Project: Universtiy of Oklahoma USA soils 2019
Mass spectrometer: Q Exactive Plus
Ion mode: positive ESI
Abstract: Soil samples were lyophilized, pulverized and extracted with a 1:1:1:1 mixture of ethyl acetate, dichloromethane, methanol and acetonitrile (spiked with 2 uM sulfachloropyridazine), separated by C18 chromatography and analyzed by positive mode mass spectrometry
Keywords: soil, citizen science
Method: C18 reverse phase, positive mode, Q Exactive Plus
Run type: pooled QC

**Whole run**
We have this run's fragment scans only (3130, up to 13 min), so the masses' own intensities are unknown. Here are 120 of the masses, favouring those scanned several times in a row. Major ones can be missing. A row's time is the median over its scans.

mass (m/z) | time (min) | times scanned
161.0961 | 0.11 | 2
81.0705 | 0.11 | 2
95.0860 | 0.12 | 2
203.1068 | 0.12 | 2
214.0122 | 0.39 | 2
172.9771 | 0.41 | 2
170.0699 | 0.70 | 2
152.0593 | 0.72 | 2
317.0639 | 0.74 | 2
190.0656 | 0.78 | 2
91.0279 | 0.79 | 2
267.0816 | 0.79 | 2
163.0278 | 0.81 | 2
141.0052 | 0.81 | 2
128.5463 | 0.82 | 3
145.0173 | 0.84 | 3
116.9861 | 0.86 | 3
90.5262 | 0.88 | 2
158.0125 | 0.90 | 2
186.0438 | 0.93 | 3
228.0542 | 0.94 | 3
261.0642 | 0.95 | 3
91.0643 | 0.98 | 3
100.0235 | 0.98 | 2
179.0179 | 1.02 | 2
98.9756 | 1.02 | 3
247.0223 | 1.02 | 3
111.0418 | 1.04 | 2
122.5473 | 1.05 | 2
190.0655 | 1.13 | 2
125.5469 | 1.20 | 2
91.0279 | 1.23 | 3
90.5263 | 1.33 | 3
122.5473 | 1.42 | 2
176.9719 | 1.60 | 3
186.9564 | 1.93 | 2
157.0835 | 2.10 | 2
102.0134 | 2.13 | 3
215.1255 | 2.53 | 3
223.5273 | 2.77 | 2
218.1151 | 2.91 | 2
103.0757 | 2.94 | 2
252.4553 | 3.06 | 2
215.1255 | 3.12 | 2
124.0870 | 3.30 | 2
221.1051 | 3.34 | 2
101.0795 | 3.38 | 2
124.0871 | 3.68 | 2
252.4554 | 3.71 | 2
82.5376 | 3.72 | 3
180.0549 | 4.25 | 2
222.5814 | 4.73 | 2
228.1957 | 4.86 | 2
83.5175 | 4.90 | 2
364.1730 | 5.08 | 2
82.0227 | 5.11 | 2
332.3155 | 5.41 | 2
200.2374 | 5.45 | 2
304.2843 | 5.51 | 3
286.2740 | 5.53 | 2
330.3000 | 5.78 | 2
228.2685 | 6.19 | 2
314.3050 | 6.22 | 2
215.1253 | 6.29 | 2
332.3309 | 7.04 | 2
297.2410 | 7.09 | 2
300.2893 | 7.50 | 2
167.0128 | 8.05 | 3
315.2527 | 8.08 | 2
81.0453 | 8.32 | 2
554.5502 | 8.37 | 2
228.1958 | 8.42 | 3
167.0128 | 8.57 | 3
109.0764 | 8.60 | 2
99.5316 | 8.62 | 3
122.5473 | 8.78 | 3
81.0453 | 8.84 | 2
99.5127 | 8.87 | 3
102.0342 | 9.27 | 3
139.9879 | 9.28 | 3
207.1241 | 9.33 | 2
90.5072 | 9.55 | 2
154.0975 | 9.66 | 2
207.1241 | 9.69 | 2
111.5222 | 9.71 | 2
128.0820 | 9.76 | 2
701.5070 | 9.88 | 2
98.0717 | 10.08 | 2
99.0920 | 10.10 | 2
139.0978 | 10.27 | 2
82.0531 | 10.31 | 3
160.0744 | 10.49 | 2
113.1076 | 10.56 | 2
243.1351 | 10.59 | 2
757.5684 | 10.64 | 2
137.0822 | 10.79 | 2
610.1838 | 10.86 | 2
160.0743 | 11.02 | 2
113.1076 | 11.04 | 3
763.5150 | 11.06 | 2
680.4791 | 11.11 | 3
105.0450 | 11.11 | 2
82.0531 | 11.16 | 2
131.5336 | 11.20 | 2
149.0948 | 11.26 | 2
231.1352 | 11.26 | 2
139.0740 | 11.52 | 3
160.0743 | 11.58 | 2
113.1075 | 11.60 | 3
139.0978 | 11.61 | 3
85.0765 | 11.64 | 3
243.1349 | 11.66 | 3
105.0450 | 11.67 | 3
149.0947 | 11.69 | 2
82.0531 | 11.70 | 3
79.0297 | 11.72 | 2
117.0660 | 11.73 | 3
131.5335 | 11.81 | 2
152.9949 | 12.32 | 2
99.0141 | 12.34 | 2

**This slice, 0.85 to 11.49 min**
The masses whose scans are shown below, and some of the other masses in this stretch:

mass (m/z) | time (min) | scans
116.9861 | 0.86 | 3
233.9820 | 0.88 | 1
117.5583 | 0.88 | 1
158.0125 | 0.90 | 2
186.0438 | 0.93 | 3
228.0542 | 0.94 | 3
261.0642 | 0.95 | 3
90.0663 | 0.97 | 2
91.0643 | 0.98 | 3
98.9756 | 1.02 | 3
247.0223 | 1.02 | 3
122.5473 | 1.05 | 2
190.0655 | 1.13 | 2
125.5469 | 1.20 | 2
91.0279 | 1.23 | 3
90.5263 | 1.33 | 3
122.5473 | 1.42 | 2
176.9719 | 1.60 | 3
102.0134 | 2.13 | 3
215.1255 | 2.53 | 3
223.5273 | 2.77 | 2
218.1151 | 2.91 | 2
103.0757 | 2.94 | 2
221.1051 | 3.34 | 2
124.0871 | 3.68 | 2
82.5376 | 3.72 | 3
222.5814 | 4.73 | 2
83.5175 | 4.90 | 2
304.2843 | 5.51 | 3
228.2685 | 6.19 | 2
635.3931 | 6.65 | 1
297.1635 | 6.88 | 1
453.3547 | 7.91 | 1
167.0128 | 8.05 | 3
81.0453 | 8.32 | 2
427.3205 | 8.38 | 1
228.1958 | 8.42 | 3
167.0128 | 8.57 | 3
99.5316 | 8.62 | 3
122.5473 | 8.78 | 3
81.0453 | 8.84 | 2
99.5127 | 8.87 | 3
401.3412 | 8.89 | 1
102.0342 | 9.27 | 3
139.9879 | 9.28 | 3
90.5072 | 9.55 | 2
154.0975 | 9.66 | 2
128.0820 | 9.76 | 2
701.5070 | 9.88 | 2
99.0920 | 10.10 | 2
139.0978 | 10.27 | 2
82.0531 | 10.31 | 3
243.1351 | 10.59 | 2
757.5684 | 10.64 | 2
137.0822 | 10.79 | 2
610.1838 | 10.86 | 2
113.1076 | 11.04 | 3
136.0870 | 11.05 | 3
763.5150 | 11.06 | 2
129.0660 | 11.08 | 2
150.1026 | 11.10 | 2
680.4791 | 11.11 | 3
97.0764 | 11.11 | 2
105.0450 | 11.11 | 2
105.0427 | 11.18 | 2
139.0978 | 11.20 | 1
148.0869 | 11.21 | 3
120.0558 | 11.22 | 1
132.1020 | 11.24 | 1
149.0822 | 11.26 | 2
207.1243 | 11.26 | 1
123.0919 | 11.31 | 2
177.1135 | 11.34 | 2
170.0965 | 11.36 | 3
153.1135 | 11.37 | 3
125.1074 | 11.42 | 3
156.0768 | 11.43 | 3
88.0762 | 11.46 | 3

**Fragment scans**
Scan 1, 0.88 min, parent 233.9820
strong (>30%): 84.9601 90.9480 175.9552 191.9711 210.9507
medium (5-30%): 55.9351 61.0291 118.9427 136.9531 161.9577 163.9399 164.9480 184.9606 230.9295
Reads as inorganic or metal-containing ion. (p = 0.80)

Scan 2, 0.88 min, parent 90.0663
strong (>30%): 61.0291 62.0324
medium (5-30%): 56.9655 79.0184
Low-mass fragments fit 61.0291 C2H5O2+. No formula scored well. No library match.

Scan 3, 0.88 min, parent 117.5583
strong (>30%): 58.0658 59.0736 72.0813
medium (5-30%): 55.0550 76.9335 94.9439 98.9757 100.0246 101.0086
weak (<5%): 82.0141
No formula scored well. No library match.

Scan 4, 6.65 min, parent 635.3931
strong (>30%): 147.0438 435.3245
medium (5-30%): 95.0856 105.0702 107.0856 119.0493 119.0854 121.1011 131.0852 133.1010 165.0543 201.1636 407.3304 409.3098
C39H55O7+; most likely C39H54O7 as [M+H]+. No structure assigned. (p = 0.97).
Annotated peaks: 95.0856 C7H11+; 105.0702 C8H9+; 107.0856 C8H11+; 119.0493 C8H7O+; 119.0854 C9H11+; 121.1011 C9H13+; 131.0852 C10H11+; 133.1010 C10H13+; 147.0438 C9H7O2+; 165.0543 C9H9O3+; 201.1636 C15H21+; 407.3304 C29H43O+; 409.3098 C28H41O2+; 435.3245 C30H43O2+

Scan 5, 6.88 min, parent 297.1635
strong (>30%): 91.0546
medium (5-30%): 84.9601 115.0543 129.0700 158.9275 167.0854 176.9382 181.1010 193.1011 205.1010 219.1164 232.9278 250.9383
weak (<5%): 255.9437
The ion is C23H21+. (p = 0.94).
Annotated peaks: 91.0546 C7H7+; 115.0543 C9H7+; 129.0700 C10H9+; 167.0854 C13H11+; 181.1010 C14H13+; 193.1011 C15H13+; 205.1010 C16H13+ (C7H8 lost); 219.1164 C17H15+ (C6H6 lost)

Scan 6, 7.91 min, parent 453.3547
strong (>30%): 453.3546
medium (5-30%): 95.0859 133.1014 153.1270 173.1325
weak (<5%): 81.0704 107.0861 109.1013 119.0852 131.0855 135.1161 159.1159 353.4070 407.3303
C25H50NaO5+; most likely C25H50O5 as [M+Na]+. No structure assigned. This ion alone may not settle the call. (p = 0.92).
Annotated peaks: 81.0704 C6H9+; 95.0859 C7H11+; 107.0861 C8H11+; 109.1013 C8H13+; 119.0852 C9H11+; 131.0855 C10H11+; 133.1014 C10H13+; 135.1161 C10H15+; 153.1270 C10H17O+; 173.1325 C13H17+; 453.3546 C25H50NaO5+ (precursor)

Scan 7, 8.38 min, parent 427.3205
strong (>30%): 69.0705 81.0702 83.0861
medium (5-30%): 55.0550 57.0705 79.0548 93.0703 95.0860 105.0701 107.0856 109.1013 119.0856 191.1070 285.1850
The ion is C28H43O3+. (p = 1.00).
Structure candidates for C28H42O3 [M+H]+, most likely first: 5,8-Epidioxyergosta-6,9(11),22-trien-3-ol, CC(C)C(C)C=CC(C)C1CCC2C34C=CC5(CC(O)CCC5(C)C3=CCC12C)OO4 (0.16); not listed (0.84)
Annotated peaks: 55.0550 C4H7+; 57.0705 C4H9+; 69.0705 C5H9+; 79.0548 C6H7+; 81.0702 C6H9+; 83.0861 C6H11+; 93.0703 C7H9+; 95.0860 C7H11+; 105.0701 C8H9+; 107.0856 C8H11+; 109.1013 C8H13+; 119.0856 C9H11+; 191.1070 C12H15O2+; 285.1850 C19H25O2+

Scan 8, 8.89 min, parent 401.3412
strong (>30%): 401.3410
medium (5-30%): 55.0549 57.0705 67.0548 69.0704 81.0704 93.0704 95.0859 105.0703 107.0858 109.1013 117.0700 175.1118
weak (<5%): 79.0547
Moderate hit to 7-Oxocholesterol, CC(C)CCCC(C)C1CCC2C3C(=O)C=C4CC(O)CCC4(C)C3CCC12C; C27H44O2 as [M+H]+. The formula is firmer than the structure.
Annotated peaks: 55.0549 C4H7+; 57.0705 C4H9+; 67.0548 C5H7+; 69.0704 C5H9+; 79.0547 C6H7+; 81.0704 C6H9+; 93.0704 C7H9+; 95.0859 C7H11+; 105.0703 C8H9+; 107.0858 C8H11+; 109.1013 C8H13+; 175.1118 C12H15O+; 401.3410 C27H45O2+ (precursor)

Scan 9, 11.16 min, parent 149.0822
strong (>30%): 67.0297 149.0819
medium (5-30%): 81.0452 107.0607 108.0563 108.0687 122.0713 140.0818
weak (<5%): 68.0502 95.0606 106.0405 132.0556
The ion is C7H9N4+. (p = 1.00).
Annotated peaks: 67.0297 C3H3N2+ (C4H6N2 lost); 81.0452 C4H5N2+ (C3H4N2 lost); 106.0405 C5H4N3+ (C2H5N lost); 107.0607 C6H7N2+ (CH2N2 lost); 108.0563 C5H6N3+ (C2H3N lost); 108.0687 C6H8N2+•; 122.0713 C6H8N3+ (HCN lost); 149.0819 C7H9N4+ (precursor)

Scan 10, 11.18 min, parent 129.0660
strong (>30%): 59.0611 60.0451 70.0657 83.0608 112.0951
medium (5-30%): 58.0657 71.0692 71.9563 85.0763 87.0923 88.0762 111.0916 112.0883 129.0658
The ion is C5H9N2O2+. (p = 0.99).
Annotated peaks: 58.0657 C3H8N+ (C2HNO2 lost); 59.0611 C2H7N2+ (C3H2O2 lost); 60.0451 C2H6NO+ (C3H3NO lost); 70.0657 C4H8N+ (CHNO2 lost); 83.0608 C4H7N2+ (CH2O2 lost); 85.0763 C4H9N2+ (CO2 lost); 129.0658 C5H9N2O2+ (precursor)

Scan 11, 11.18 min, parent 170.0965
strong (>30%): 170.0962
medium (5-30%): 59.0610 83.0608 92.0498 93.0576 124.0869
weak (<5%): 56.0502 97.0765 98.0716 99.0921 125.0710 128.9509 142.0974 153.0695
The ion is C12H12N+. (p = 1.00).
Annotated peaks: 56.0502 C3H6N+; 92.0498 C6H6N+ (C6H6 lost); 93.0576 C6H7N+•; 153.0695 C12H9+ (NH3 lost); 170.0962 C12H12N+ (precursor)

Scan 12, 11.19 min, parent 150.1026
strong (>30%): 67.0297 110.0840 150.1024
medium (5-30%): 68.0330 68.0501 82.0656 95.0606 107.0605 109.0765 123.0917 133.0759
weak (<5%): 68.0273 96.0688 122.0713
The ion is C8H12N3+. (p = 0.97).
Annotated peaks: 67.0297 C3H3N2+ (C5H9N lost); 68.0501 C4H6N+ (C4H6N2 lost); 82.0656 C5H8N+ (C3H4N2 lost); 95.0606 C5H7N2+ (C3H5N lost); 107.0605 C6H7N2+ (C2H5N lost); 109.0765 C6H9N2+ (C2H3N lost); 122.0713 C6H8N3+ (C2H4 lost); 123.0917 C7H11N2+ (HCN lost); 133.0759 C8H9N2+ (NH3 lost); 150.1024 C8H12N3+ (precursor)

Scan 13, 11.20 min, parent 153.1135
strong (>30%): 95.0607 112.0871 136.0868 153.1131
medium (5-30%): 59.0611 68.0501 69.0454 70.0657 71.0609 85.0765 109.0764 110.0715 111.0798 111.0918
The ion is C7H13N4+. (p = 1.00).
Annotated peaks: 59.0611 C2H7N2+ (C5H6N2 lost); 68.0501 C4H6N+ (C3H7N3 lost); 69.0454 C3H5N2+ (C4H8N2 lost); 70.0657 C4H8N+ (C3H5N3 lost); 71.0609 C3H7N2+ (C4H6N2 lost); 85.0765 C4H9N2+ (C3H4N2 lost); 95.0607 C5H7N2+ (C2H6N2 lost); 109.0764 C6H9N2+ (CH4N2 lost); 110.0715 C5H8N3+ (C2H5N lost); 111.0918 C6H11N2+ (CH2N2 lost); 112.0871 C5H10N3+ (C2H3N lost); 136.0868 C7H10N3+ (NH3 lost); 153.1131 C7H13N4+ (precursor)

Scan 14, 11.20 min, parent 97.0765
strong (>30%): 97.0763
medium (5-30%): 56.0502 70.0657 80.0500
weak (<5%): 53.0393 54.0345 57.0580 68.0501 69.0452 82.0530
The ion is C5H9N2+. (p = 1.00).
Annotated peaks: 54.0345 C3H4N+ (C2H5N lost); 56.0502 C3H6N+ (C2H3N lost); 68.0501 C4H6N+ (CH3N lost); 70.0657 C4H8N+ (HCN lost); 80.0500 C5H6N+ (NH3 lost); 97.0763 C5H9N2+ (precursor)

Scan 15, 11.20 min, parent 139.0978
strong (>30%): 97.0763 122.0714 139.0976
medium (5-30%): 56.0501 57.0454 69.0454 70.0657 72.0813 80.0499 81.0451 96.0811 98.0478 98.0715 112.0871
The ion is C6H11N4+. (p = 1.00).
Annotated peaks: 56.0501 C3H6N+ (C3H5N3 lost); 57.0454 C2H5N2+ (C4H6N2 lost); 69.0454 C3H5N2+ (C3H6N2 lost); 70.0657 C4H8N+ (C2H3N3 lost); 72.0813 C4H10N+ (C2HN3 lost); 80.0499 C5H6N+ (CH5N3 lost); 81.0451 C4H5N2+ (C2H6N2 lost); 97.0763 C5H9N2+ (CH2N2 lost); 98.0715 C4H8N3+ (C2H3N lost); 112.0871 C5H10N3+ (HCN lost); 122.0714 C6H8N3+ (NH3 lost); 139.0976 C6H11N4+ (precursor)

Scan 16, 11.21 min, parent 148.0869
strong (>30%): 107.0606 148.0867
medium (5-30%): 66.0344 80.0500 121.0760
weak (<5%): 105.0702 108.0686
The ion is C8H10N3+. (p = 1.00).
Annotated peaks: 66.0344 C4H4N+ (C4H6N2 lost); 80.0500 C5H6N+ (C3H4N2 lost); 107.0606 C6H7N2+ (C2H3N lost); 121.0760 C7H9N2+ (HCN lost); 148.0867 C8H10N3+ (precursor)

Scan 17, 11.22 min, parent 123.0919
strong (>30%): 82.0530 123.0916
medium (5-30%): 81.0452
The ion is C7H11N2+. (p = 1.00).
Annotated peaks: 81.0452 C4H5N2+ (C3H6 lost); 123.0916 C7H11N2+ (precursor)

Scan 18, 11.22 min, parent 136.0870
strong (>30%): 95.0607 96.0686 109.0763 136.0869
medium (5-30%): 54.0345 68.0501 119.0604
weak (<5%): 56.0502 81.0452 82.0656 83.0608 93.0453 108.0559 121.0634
The ion is C7H10N3+. (p = 1.00).
Annotated peaks: 54.0345 C3H4N+ (C4H6N2 lost); 56.0502 C3H6N+ (C4H4N2 lost); 68.0501 C4H6N+ (C3H4N2 lost); 81.0452 C4H5N2+ (C3H5N lost); 82.0656 C5H8N+ (C2H2N2 lost); 83.0608 C4H7N2+ (C3H3N lost); 93.0453 C5H5N2+ (C2H5N lost); 95.0607 C5H7N2+ (C2H3N lost); 108.0559 C5H6N3+ (C2H4 lost); 109.0763 C6H9N2+ (HCN lost); 119.0604 C7H7N2+ (NH3 lost); 136.0869 C7H10N3+ (precursor)

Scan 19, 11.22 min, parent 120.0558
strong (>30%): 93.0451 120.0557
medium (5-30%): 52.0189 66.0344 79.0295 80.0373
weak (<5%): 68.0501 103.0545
The ion is C6H6N3+. (p = 1.00).
Annotated peaks: 52.0189 C3H2N+ (C3H4N2 lost); 66.0344 C4H4N+ (C2H2N2 lost); 79.0295 C4H3N2+ (C2H3N lost); 80.0373 C4H4N2+•; 93.0451 C5H5N2+ (HCN lost); 120.0557 C6H6N3+ (precursor)

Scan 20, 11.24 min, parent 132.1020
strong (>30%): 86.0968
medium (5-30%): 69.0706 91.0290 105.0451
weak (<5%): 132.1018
C6H14NO2+; most likely C6H13NO2 as [M+H]+. No structure assigned. (p = 0.98). Likely class: Carboxylic acids and derivatives.
Structure candidates for C6H13NO2 [M+H]+, most likely first: Leucine, CC(C)CC(N)C(=O)O (0.34); Norleucine, CCCCC(N)C(=O)O (0.13); Isoleucine, CCC(C)C(N)C(=O)O (0.03); not listed (0.50)
Annotated peaks: 69.0706 C5H9+ (CH5NO2 lost); 86.0968 C5H12N+ (CH2O2 lost); 132.1018 C6H14NO2+ (precursor)

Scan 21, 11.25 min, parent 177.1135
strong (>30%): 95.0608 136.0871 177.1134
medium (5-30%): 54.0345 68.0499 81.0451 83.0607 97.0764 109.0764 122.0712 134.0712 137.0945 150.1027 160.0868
The ion is C9H13N4+. (p = 1.00).
Annotated peaks: 54.0345 C3H4N+; 68.0499 C4H6N+; 81.0451 C4H5N2+ (C5H8N2 lost); 83.0607 C4H7N2+ (C5H6N2 lost); 95.0608 C5H7N2+ (C4H6N2 lost); 97.0764 C5H9N2+ (C4H4N2 lost); 109.0764 C6H9N2+ (C3H4N2 lost); 122.0712 C6H8N3+ (C3H5N lost); 134.0712 C7H8N3+ (C2H5N lost); 136.0871 C7H10N3+ (C2H3N lost); 137.0945 C7H11N3+•; 150.1027 C8H12N3+ (HCN lost); 160.0868 C9H10N3+ (NH3 lost); 177.1134 C9H13N4+ (precursor)

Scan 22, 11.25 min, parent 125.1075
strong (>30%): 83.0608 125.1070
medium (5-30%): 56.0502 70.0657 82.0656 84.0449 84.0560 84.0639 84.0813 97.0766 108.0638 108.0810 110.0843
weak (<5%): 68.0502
The ion is C7H13N2+. (p = 0.98).
Annotated peaks: 56.0502 C3H6N+ (C4H7N lost); 70.0657 C4H8N+ (C3H5N lost); 82.0656 C5H8N+ (C2H5N lost); 83.0608 C4H7N2+ (C3H6 lost); 84.0813 C5H10N+ (C2H3N lost); 97.0766 C5H9N2+ (C2H4 lost); 108.0810 C7H10N+ (NH3 lost); 125.1070 C7H13N2+ (precursor)

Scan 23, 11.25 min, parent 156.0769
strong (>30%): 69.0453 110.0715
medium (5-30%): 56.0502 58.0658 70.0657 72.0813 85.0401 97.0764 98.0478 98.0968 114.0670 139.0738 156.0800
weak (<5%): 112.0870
C6H10N3O2+; most likely C6H9N3O2 as [M+H]+. No structure assigned. (p = 0.86).
Structure candidates for C6H9N3O2 [M+H]+, most likely first: histidine, NC(Cc1c[nH]cn1)C(=O)O (0.13); 3-(1-Pyrazolyl)-alanine, NC(Cn1cccn1)C(=O)O (0.07); 2-(pyrazol-1-ylamino)propanoic acid, CC(Nn1cccn1)C(=O)O (0.07); not listed (0.73)
Annotated peaks: 56.0502 C3H6N+; 58.0658 C3H8N+ (C3H2N2O2 lost); 69.0453 C3H5N2+ (C3H5NO2 lost); 70.0657 C4H8N+ (C2H2N2O2 lost); 72.0813 C4H10N+ (C2N2O2 lost); 85.0401 C3H5N2O+ (C3H5NO lost); 97.0764 C5H9N2+ (CHNO2 lost); 110.0715 C5H8N3+ (CH2O2 lost); 114.0670 C4H8N3O+ (C2H2O lost); 139.0738 C6H9N3O+•

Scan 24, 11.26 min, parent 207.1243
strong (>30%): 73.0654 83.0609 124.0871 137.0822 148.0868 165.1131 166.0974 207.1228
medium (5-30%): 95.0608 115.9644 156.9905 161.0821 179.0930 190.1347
The ion is C10H15N4O+. (p = 0.93).
Annotated peaks: 73.0654 C4H9O+; 83.0609 C4H7N2+; 95.0608 C5H7N2+; 124.0871 C6H10N3+ (C4H5NO lost); 137.0822 C6H9N4+ (C4H6O lost); 148.0868 C8H10N3+ (C2H5NO lost); 161.0821 C8H9N4+ (C2H6O lost); 165.1131 C8H13N4+ (C2H2O lost); 166.0974 C8H12N3O+ (C2H3N lost); 179.0930 C8H11N4O+ (C2H4 lost); 207.1228 C10H15N4O+ (precursor)

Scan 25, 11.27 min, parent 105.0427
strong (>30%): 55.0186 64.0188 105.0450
The ion is C6H5N2+. (p = 0.91).
Annotated peaks: 64.0188 C4H2N+ (C2H3N lost); 105.0450 C6H5N2+ (precursor)

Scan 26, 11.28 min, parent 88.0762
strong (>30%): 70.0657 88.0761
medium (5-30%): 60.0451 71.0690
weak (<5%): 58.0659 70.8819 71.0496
C4H10NO+; most likely C4H9NO as [M+H]+. No structure assigned. (p = 0.97).
Structure candidates for C4H9NO [M+H]+, most likely first: 2-(1-Aziridinyl)ethanol, OCCN1CC1 (0.09); pyrrolidin-3-ol, OC1CCNC1 (0.04); not listed (0.87)
Annotated peaks: 58.0659 C3H8N+ (CH2O lost); 60.0451 C2H6NO+ (C2H4 lost); 70.0657 C4H8N+ (H2O lost); 71.0496 C4H7O+ (NH3 lost); 88.0761 C4H10NO+ (precursor)

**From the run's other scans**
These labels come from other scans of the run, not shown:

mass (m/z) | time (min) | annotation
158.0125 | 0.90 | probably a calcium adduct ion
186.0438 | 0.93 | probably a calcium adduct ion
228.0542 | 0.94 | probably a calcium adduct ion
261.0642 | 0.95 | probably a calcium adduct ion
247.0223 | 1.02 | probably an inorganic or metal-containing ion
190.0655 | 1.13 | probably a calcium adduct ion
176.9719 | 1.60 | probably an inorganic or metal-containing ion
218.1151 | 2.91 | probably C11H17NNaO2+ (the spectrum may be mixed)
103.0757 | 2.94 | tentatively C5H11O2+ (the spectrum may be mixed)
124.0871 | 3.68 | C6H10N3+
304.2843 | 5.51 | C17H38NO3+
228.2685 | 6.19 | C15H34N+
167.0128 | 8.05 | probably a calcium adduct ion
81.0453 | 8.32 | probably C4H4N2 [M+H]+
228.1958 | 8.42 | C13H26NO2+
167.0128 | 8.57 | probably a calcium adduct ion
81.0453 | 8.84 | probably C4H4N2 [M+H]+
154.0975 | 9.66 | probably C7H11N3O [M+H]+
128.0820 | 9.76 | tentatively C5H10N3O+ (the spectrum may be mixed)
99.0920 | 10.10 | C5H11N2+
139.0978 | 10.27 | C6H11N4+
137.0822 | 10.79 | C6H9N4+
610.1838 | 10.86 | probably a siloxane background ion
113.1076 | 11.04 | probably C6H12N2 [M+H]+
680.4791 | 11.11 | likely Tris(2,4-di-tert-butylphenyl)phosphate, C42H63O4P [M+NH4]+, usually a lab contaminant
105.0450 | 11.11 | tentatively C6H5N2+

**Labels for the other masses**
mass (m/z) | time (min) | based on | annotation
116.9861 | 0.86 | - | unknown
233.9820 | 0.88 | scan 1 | probably an inorganic or metal-containing ion
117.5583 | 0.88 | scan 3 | unknown
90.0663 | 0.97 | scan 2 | unknown
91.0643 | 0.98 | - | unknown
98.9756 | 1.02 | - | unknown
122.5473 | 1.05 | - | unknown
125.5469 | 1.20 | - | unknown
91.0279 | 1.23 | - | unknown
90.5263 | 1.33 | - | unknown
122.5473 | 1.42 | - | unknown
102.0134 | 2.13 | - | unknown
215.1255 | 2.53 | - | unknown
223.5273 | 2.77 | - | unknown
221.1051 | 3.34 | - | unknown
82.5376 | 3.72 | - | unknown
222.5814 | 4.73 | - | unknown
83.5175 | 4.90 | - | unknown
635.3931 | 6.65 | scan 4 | probably C39H54O7 [M+H]+
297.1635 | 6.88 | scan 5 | C23H21+
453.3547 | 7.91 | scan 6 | probably C25H50O5 [M+Na]+
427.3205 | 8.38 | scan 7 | C28H43O3+
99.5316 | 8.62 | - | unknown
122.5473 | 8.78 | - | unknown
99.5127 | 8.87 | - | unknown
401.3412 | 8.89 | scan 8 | tentatively 7-Oxocholesterol or an isomer, C27H44O2 [M+H]+
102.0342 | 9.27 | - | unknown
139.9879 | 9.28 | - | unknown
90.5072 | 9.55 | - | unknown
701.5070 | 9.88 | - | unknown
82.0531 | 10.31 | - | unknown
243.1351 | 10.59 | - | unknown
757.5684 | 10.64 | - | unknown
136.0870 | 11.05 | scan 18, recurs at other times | C7H10N3+ (perhaps background, or a peak's tail)
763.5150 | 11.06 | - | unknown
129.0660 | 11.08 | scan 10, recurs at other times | C5H9N2O2+ (perhaps background, or a peak's tail)
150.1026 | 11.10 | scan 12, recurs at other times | C8H12N3+ (perhaps background, or a peak's tail)
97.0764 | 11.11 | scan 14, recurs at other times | C5H9N2+ (perhaps background, or a peak's tail)
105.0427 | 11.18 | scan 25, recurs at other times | C6H5N2+ (perhaps background, or a peak's tail)
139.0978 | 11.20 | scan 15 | C6H11N4+
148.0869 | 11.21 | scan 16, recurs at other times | C8H10N3+ (perhaps background, or a peak's tail)
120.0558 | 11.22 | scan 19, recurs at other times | C6H6N3+ (perhaps background, or a peak's tail)
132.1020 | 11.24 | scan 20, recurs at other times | probably C6H13NO2 [M+H]+ (perhaps background, or a peak's tail)
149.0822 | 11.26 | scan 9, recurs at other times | C7H9N4+ (perhaps background, or a peak's tail)
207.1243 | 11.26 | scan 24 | C10H15N4O+
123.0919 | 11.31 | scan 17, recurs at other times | C7H11N2+ (perhaps background, or a peak's tail)
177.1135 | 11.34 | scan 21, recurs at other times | C9H13N4+ (perhaps background, or a peak's tail)
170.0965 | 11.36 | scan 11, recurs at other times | C12H12N+ (perhaps background, or a peak's tail)
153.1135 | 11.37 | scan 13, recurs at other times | C7H13N4+ (perhaps background, or a peak's tail)
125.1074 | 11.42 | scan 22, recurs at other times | C7H13N2+ (perhaps background, or a peak's tail)
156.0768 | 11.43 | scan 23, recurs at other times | probably C6H9N3O2 [M+H]+ (perhaps background, or a peak's tail)
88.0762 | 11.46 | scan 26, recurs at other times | probably C4H9NO [M+H]+ (perhaps background, or a peak's tail)